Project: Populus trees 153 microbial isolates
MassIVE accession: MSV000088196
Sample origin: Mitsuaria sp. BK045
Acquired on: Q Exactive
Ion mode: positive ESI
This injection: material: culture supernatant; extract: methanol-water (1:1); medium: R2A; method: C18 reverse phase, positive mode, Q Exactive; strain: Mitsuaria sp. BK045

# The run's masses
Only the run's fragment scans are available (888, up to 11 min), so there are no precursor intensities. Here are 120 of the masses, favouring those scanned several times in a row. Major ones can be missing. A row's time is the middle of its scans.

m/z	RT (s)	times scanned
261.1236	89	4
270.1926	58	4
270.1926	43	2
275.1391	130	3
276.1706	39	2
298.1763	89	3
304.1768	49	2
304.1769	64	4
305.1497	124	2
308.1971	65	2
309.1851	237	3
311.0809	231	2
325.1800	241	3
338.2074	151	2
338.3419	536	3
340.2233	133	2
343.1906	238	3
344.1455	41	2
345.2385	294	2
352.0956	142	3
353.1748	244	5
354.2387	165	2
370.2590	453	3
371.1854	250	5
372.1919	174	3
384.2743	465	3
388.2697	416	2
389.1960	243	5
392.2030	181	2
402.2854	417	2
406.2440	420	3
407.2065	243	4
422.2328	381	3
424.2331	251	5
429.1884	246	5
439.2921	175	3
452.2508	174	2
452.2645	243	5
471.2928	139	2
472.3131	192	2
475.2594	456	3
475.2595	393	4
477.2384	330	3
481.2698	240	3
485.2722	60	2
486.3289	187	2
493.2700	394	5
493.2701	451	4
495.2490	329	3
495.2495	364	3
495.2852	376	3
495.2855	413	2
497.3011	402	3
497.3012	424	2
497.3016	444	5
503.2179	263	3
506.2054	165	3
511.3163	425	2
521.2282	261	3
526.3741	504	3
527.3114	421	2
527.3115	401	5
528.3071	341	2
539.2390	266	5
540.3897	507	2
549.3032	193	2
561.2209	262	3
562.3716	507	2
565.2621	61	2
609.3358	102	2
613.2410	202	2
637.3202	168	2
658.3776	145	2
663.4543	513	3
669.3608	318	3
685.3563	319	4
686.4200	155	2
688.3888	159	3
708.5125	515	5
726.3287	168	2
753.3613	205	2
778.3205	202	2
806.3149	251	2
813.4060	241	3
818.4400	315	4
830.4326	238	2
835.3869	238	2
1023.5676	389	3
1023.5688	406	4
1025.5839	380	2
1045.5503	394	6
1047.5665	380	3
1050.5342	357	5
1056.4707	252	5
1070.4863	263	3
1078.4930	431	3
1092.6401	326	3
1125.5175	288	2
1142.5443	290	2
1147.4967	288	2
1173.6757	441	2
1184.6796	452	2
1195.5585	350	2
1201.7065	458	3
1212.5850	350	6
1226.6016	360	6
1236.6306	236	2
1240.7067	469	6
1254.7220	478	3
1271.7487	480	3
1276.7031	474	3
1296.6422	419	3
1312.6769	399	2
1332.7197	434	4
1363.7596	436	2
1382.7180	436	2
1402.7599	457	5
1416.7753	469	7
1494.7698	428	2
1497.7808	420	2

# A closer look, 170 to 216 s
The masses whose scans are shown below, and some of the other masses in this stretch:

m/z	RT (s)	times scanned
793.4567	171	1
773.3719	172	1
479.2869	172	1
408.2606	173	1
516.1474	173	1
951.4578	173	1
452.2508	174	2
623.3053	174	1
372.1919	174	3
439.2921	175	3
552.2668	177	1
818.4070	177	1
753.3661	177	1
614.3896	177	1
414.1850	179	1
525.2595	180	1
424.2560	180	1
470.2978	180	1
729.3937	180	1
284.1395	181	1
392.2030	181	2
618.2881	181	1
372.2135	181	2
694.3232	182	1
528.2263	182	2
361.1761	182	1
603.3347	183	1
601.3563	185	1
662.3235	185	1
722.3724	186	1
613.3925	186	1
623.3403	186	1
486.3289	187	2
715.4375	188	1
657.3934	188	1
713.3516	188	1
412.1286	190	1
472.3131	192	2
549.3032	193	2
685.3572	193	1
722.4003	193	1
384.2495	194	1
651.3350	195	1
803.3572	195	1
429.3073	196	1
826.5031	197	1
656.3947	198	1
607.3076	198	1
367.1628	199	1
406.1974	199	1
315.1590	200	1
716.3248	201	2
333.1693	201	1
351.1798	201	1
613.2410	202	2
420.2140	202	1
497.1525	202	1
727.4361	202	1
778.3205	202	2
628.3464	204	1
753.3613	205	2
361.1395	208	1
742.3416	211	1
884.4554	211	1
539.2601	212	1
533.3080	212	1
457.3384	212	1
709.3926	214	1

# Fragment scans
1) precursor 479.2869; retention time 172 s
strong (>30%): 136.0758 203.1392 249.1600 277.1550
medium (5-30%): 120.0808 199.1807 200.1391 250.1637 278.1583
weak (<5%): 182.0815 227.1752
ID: C24H39N4O6+; most likely C24H38N4O6 as [M+H]+. No structure assigned. Confidence 0.78.
Possible structures for C24H38N4O6 [M+H]+ (probability):
  CC(C)CC(NC(=O)C(C)NC(=O)C(CC(C)C)NC(=O)C(N)Cc1ccc(O)cc1)C(=O)O: 15%
  not listed: 85%

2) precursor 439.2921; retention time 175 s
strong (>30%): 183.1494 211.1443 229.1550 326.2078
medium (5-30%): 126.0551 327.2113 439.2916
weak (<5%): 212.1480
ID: C22H39N4O5+; most likely C22H38N4O5 as [M+H]+. No structure assigned. Confidence 1.00.
Possible structures for C22H38N4O5 [M+H]+ (probability):
  CC(C)CC(N)C(=O)N1CCCC1C(=O)N1CCCC1C(=O)NC(CC(C)C)C(=O)O: 9%
  CCC(C)C(N)C(=O)N1CCCC1C(=O)N1CCCC1C(=O)NC(CC(C)C)C(=O)O (in silico): 7%
  CCC(C)C(NC(=O)C1CCCN1C(=O)C1CCCN1C(=O)C(N)CC(C)C)C(=O)O (in silico): 4%
  CCC(C)C(N)C(=O)N1CCCC1C(=O)N1CCCC1C(=O)NC(C(=O)O)C(C)CC (in silico): 4%
  not listed: 76%

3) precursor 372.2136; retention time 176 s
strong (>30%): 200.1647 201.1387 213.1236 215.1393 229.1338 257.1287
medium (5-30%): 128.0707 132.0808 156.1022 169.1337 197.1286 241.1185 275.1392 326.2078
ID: C17H30N3O6+; most likely C17H29N3O6 as [M+H]+. No structure assigned. Confidence 0.95.

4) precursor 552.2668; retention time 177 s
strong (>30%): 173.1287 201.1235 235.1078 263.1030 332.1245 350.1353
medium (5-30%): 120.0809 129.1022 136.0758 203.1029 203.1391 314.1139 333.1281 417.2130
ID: C25H38N5O9+; most likely C25H37N5O9 as [M+H]+. No structure assigned. Confidence 1.00.

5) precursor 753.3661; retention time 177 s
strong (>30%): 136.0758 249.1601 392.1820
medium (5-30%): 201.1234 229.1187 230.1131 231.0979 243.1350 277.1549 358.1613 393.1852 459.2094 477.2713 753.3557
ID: C34H53N6O13+; most likely C34H52N6O13 as [M+H]+. No structure assigned. Confidence 0.81.
Possible structures for C34H52N6O13 [M+H]+ (probability):
  CCC(C)C(NC(=O)C(CCC(=O)O)NC(=O)C(CC(=O)O)NC(=O)C(Cc1ccc(O)cc1)NC(=O)C(N)CC(C)C)C(=O)NC(C(=O)O)C(C)O (in silico): 5%
  CCC(C)C(NC(=O)C(N)C(C)C)C(=O)NC(CCC(=O)O)C(=O)NC(CCC(=O)O)C(=O)NC(Cc1ccc(O)cc1)C(=O)NC(C(=O)O)C(C)O: 4%
  CC(C)CC(NC(=O)C(NC(=O)C(N)CCC(=O)O)C(C)C)C(=O)NC(Cc1ccc(O)cc1)C(=O)NC(CCC(=O)O)C(=O)NC(C(=O)O)C(C)O (in silico): 4%
  CCC(C)C(N)C(=O)NC(CCC(=O)O)C(=O)NC(C(=O)NC(CCC(=O)O)C(=O)NC(Cc1ccc(O)cc1)C(=O)NC(C(=O)O)C(C)O)C(C)C (in silico): 3%
  not listed: 84%

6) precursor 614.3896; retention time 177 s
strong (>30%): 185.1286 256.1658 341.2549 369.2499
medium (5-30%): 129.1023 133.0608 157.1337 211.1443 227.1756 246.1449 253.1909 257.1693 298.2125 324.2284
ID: Low-mass fragments fit 157.1337 C8H17N2O+, 129.1023 C6H13N2O+.

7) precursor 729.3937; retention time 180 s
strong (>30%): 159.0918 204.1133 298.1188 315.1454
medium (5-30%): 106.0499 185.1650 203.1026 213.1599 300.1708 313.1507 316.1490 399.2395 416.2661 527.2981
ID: C35H53N8O9+; most likely C35H52N8O9 as [M+H]+. No structure assigned. Confidence 0.99. Class: Polypeptides.

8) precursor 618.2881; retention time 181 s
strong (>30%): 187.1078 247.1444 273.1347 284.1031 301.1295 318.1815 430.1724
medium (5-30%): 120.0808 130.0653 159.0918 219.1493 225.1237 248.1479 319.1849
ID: C28H40N7O9+; most likely C28H39N7O9 as [M+H]+. No structure assigned. Confidence 0.99.

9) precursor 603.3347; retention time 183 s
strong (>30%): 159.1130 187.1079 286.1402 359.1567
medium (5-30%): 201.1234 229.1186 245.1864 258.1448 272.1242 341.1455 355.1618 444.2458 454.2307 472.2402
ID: Tentative composition C26H47N6O10+. Confidence 0.81.
Possible structures for C26H46N6O10 [M+H]+ (probability):
  CC(C)CC(N)C(=O)NC(CC(=O)O)C(=O)NCC(=O)NC(CO)C(=O)NC(C(=O)NC(CC(C)C)C(=O)O)C(C)C: 13%
  CC(C)CC(NC(=O)C(CC(C)C)NC(=O)C(NC(=O)C(CO)NC(=O)CNC(=O)C(N)CC(=O)O)C(C)C)C(=O)O: 7%
  not listed: 80%

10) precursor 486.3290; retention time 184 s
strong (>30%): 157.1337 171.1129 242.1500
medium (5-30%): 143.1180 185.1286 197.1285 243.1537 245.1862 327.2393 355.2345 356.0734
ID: C23H44N5O6+; most likely C23H43N5O6 as [M+H]+. No structure assigned. Confidence 0.94.

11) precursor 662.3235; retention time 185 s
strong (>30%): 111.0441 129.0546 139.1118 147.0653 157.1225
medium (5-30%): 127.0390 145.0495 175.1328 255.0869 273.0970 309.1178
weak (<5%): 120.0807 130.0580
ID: C27H52NO17+; most likely C27H48O17 as [M+NH4]+. No structure assigned. Confidence 0.71.
Possible structures for C27H48O17 [M+NH4]+ (probability):
  CC1OC(OC2C(OCCCCCCCCC(=O)O)OC(CO)C(O)C2OC2OC(CO)C(O)C(O)C2O)C(O)C(O)C1O: 20%
  COC(=O)CCCCCCCOC1OC(CO)C(O)C(OC2OC(CO)C(O)C(O)C2O)C1OC1OC(C)C(O)C(O)C1O: 7%
  CCCOC1OC(C)C(O)C(OC2OC(C)C(O)C(OC3OC(C)C(O)C(OC4OC(C)C(O)C(O)C4O)C3O)C2O)C1O: 5%
  CCCOC1OC(C)C(OC2OC(C)C(O)C(OC3OC(C)C(OC4OC(C)C(O)C(O)C4O)C(O)C3O)C2O)C(O)C1O: 3%
  not listed: 65%

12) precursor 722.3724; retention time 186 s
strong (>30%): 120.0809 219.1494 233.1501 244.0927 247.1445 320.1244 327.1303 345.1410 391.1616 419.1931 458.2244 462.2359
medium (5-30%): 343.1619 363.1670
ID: Tentative composition C33H52N7O11+. Confidence 0.89.
Possible structures for C33H51N7O11 [M+H]+ (probability):
  CC(C)CC(NC(=O)C(NC(=O)C(NC(=O)C(Cc1ccccc1)NC(=O)C(CCC(N)=O)NC(=O)C(N)CC(=O)O)C(C)C)C(C)O)C(=O)O (in silico): 5%
  CC(C)CC(NC(=O)C(NC(=O)C(Cc1ccccc1)NC(=O)C(NC(=O)C(CC(=O)O)NC(=O)C(N)CCC(N)=O)C(C)C)C(C)O)C(=O)O: 4%
  CC(C)CC(NC(=O)C(N)Cc1ccccc1)C(=O)NC(CC(C)C)C(=O)NC(CC(=O)O)C(=O)NC(CO)C(=O)NC(CCC(N)=O)C(=O)O: 4%
  not listed: 87%

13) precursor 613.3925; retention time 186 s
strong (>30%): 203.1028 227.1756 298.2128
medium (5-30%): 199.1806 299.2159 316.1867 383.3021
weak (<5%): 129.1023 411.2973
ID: C29H53N6O8+; most likely C29H52N6O8 as [M+H]+. No structure assigned. Confidence 0.99.

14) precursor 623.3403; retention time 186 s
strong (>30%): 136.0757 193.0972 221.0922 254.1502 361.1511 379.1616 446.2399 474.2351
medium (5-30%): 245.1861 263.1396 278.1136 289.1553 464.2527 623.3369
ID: C29H47N6O9+; most likely C29H46N6O9 as [M+H]+. No structure assigned. Confidence 0.95. Class: Polypeptides.

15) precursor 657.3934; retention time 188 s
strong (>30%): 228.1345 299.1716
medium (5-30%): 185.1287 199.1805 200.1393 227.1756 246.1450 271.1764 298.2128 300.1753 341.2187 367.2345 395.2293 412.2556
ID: C29H53N8O9+; most likely C29H52N8O9 as [M+H]+. No structure assigned. Confidence 1.00. Class: Carboxylic acids and derivatives.

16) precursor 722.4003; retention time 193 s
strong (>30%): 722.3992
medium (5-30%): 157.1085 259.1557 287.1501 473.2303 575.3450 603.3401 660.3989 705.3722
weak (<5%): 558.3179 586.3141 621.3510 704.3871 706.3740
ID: Neutral losses: NH3 to 705.3722. Low-mass fragments fit 157.1085 C6H13N4O+.

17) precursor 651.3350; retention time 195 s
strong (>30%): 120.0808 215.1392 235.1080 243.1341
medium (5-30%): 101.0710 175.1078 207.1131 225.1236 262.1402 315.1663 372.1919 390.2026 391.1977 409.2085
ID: C30H47N6O10+; most likely C30H46N6O10 as [M+H]+. No structure assigned. Confidence 1.00. Class: Polypeptides.

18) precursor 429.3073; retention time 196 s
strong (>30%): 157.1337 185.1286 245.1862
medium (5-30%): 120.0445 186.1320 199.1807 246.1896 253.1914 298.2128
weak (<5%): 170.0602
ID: C21H41N4O5+; most likely C21H40N4O5 as [M+H]+. No structure assigned. Confidence 0.98.

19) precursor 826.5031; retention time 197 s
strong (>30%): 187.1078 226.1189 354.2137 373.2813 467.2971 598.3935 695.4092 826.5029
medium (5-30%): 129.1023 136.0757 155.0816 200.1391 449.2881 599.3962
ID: Low-mass fragments fit 155.0816 C7H11N2O2+, 136.0757 C8H10NO+, 129.1023 C6H13N2O+. Often a marker: 136.0757 (tyrosine immonium); isomers are possible.

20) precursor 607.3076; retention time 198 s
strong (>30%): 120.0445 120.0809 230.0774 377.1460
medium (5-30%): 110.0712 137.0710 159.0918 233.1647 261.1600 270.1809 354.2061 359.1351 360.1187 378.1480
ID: C28H43N6O9+; most likely C28H42N6O9 as [M+H]+. No structure assigned. Confidence 0.98.

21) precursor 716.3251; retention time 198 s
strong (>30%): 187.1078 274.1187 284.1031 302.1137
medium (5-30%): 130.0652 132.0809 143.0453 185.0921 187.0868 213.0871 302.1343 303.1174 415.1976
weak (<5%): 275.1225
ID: C33H46N7O11+; most likely C33H45N7O11 as [M+H]+. No structure assigned. Confidence 1.00.

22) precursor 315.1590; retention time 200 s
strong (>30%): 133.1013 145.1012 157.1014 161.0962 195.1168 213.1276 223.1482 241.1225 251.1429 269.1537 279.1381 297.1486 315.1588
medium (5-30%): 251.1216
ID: Composition C19H23O4+; not identified further. Confidence 1.00.

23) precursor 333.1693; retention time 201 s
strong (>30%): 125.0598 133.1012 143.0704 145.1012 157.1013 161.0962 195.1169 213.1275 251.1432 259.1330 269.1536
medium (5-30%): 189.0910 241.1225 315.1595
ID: Composition C19H25O5+; not identified further. Confidence 1.00.

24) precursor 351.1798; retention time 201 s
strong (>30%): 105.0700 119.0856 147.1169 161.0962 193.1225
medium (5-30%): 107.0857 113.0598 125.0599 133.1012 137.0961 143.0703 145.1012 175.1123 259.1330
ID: Candidate ion formulas, none certain: C19H27O6+ 0.81. Top candidate: [M+H]+ of C19H26O6. Low-mass fragments fit 147.1169 C11H15+, 143.0703 C7H11O3+, 133.1012 C10H13+, 119.0856 C9H11+, 105.0700 C8H9+.

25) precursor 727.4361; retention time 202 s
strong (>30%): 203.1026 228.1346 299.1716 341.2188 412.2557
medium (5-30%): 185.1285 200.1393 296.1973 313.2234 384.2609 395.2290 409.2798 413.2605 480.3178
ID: C33H59N8O10+; most likely C33H58N8O10 as [M+H]+. No structure assigned. Confidence 0.97.

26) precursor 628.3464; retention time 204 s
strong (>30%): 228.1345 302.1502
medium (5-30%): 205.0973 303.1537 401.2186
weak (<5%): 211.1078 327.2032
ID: C31H46N7O7+; most likely C31H45N7O7 as [M+H]+. No structure assigned. Confidence 0.99.
Possible structures for C31H45N7O7 [M+H]+ (probability):
  CC(C)C(N)C(=O)NC(CCC(N)=O)C(=O)NC(C(=O)N1CCCC1C(=O)NC(Cc1c[nH]c2ccccc12)C(=O)O)C(C)C (in silico): 14%
  not listed: 86%

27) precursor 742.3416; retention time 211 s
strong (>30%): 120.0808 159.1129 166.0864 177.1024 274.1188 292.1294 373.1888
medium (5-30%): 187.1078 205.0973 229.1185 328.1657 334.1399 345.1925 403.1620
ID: Low-mass fragments fit 159.1129 C7H15N2O2+, 120.0808 C8H10N+. Often a marker: 120.0808 (phenylalanine immonium); isomers are possible.

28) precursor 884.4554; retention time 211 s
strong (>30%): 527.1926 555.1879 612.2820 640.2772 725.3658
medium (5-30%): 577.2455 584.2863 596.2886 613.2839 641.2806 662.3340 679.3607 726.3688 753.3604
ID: Unassigned.

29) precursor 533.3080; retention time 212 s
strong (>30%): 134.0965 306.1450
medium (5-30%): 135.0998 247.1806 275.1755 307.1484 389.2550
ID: C26H41N6O6+; most likely C26H40N6O6 as [M+H]+. No structure assigned. Confidence 0.98.

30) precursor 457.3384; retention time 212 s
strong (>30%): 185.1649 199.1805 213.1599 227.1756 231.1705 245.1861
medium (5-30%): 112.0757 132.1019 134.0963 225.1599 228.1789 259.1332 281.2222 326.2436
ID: C23H45N4O5+; most likely C23H44N4O5 as [M+H]+. No structure assigned. Confidence 0.94.

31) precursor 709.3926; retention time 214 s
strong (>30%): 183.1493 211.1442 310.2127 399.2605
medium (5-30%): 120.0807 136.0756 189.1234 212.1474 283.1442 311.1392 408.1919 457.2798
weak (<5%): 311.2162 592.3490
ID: C37H53N6O8+; most likely C37H52N6O8 as [M+H]+. No structure assigned. Confidence 0.71.

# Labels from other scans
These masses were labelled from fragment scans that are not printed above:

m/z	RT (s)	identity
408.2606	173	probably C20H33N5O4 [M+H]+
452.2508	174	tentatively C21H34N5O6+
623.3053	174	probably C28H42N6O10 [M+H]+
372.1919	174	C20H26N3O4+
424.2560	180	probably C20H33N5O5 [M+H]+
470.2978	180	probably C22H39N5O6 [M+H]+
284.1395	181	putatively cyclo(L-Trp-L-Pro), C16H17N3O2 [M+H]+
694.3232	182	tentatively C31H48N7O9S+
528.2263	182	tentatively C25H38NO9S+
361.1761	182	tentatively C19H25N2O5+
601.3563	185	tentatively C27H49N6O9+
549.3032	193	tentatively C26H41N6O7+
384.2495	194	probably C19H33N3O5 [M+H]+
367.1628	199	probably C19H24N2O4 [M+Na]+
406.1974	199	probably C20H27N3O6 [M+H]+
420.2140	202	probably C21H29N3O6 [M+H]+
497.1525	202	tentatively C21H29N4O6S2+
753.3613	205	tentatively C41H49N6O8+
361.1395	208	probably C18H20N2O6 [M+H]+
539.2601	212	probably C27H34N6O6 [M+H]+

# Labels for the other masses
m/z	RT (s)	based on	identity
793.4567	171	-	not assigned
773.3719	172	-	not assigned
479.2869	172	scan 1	probably C24H38N4O6 [M+H]+
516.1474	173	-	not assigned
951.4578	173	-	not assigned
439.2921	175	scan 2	probably C22H38N4O5 [M+H]+
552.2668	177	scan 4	probably C25H37N5O9 [M+H]+
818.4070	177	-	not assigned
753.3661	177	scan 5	probably C34H52N6O13 [M+H]+
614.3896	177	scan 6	not assigned
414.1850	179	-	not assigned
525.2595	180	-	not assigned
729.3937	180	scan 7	probably C35H52N8O9 [M+H]+
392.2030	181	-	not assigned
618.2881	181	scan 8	probably C28H39N7O9 [M+H]+
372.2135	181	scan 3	probably C17H29N3O6 [M+H]+
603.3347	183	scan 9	tentatively C26H47N6O10+
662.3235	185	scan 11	probably C27H48O17 [M+NH4]+
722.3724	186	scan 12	tentatively C33H52N7O11+
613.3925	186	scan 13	probably C29H52N6O8 [M+H]+
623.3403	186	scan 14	probably C29H46N6O9 [M+H]+
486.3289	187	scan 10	probably C23H43N5O6 [M+H]+
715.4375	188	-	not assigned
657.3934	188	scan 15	probably C29H52N8O9 [M+H]+
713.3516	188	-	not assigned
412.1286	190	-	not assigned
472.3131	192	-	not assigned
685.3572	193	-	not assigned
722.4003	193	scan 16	not assigned
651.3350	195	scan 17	probably C30H46N6O10 [M+H]+
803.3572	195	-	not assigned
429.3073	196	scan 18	probably C21H40N4O5 [M+H]+
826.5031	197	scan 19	not assigned
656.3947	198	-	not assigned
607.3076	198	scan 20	probably C28H42N6O9 [M+H]+
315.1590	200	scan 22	C19H23O4+
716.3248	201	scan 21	probably C33H45N7O11 [M+H]+
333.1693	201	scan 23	C19H25O5+
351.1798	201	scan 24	not assigned
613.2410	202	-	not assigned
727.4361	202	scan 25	probably C33H58N8O10 [M+H]+
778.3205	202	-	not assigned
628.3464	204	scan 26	probably C31H45N7O7 [M+H]+
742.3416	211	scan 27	not assigned
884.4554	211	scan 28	not assigned
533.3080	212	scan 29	probably C26H40N6O6 [M+H]+
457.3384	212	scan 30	probably C23H44N4O5 [M+H]+
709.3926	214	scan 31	probably C37H52N6O8 [M+H]+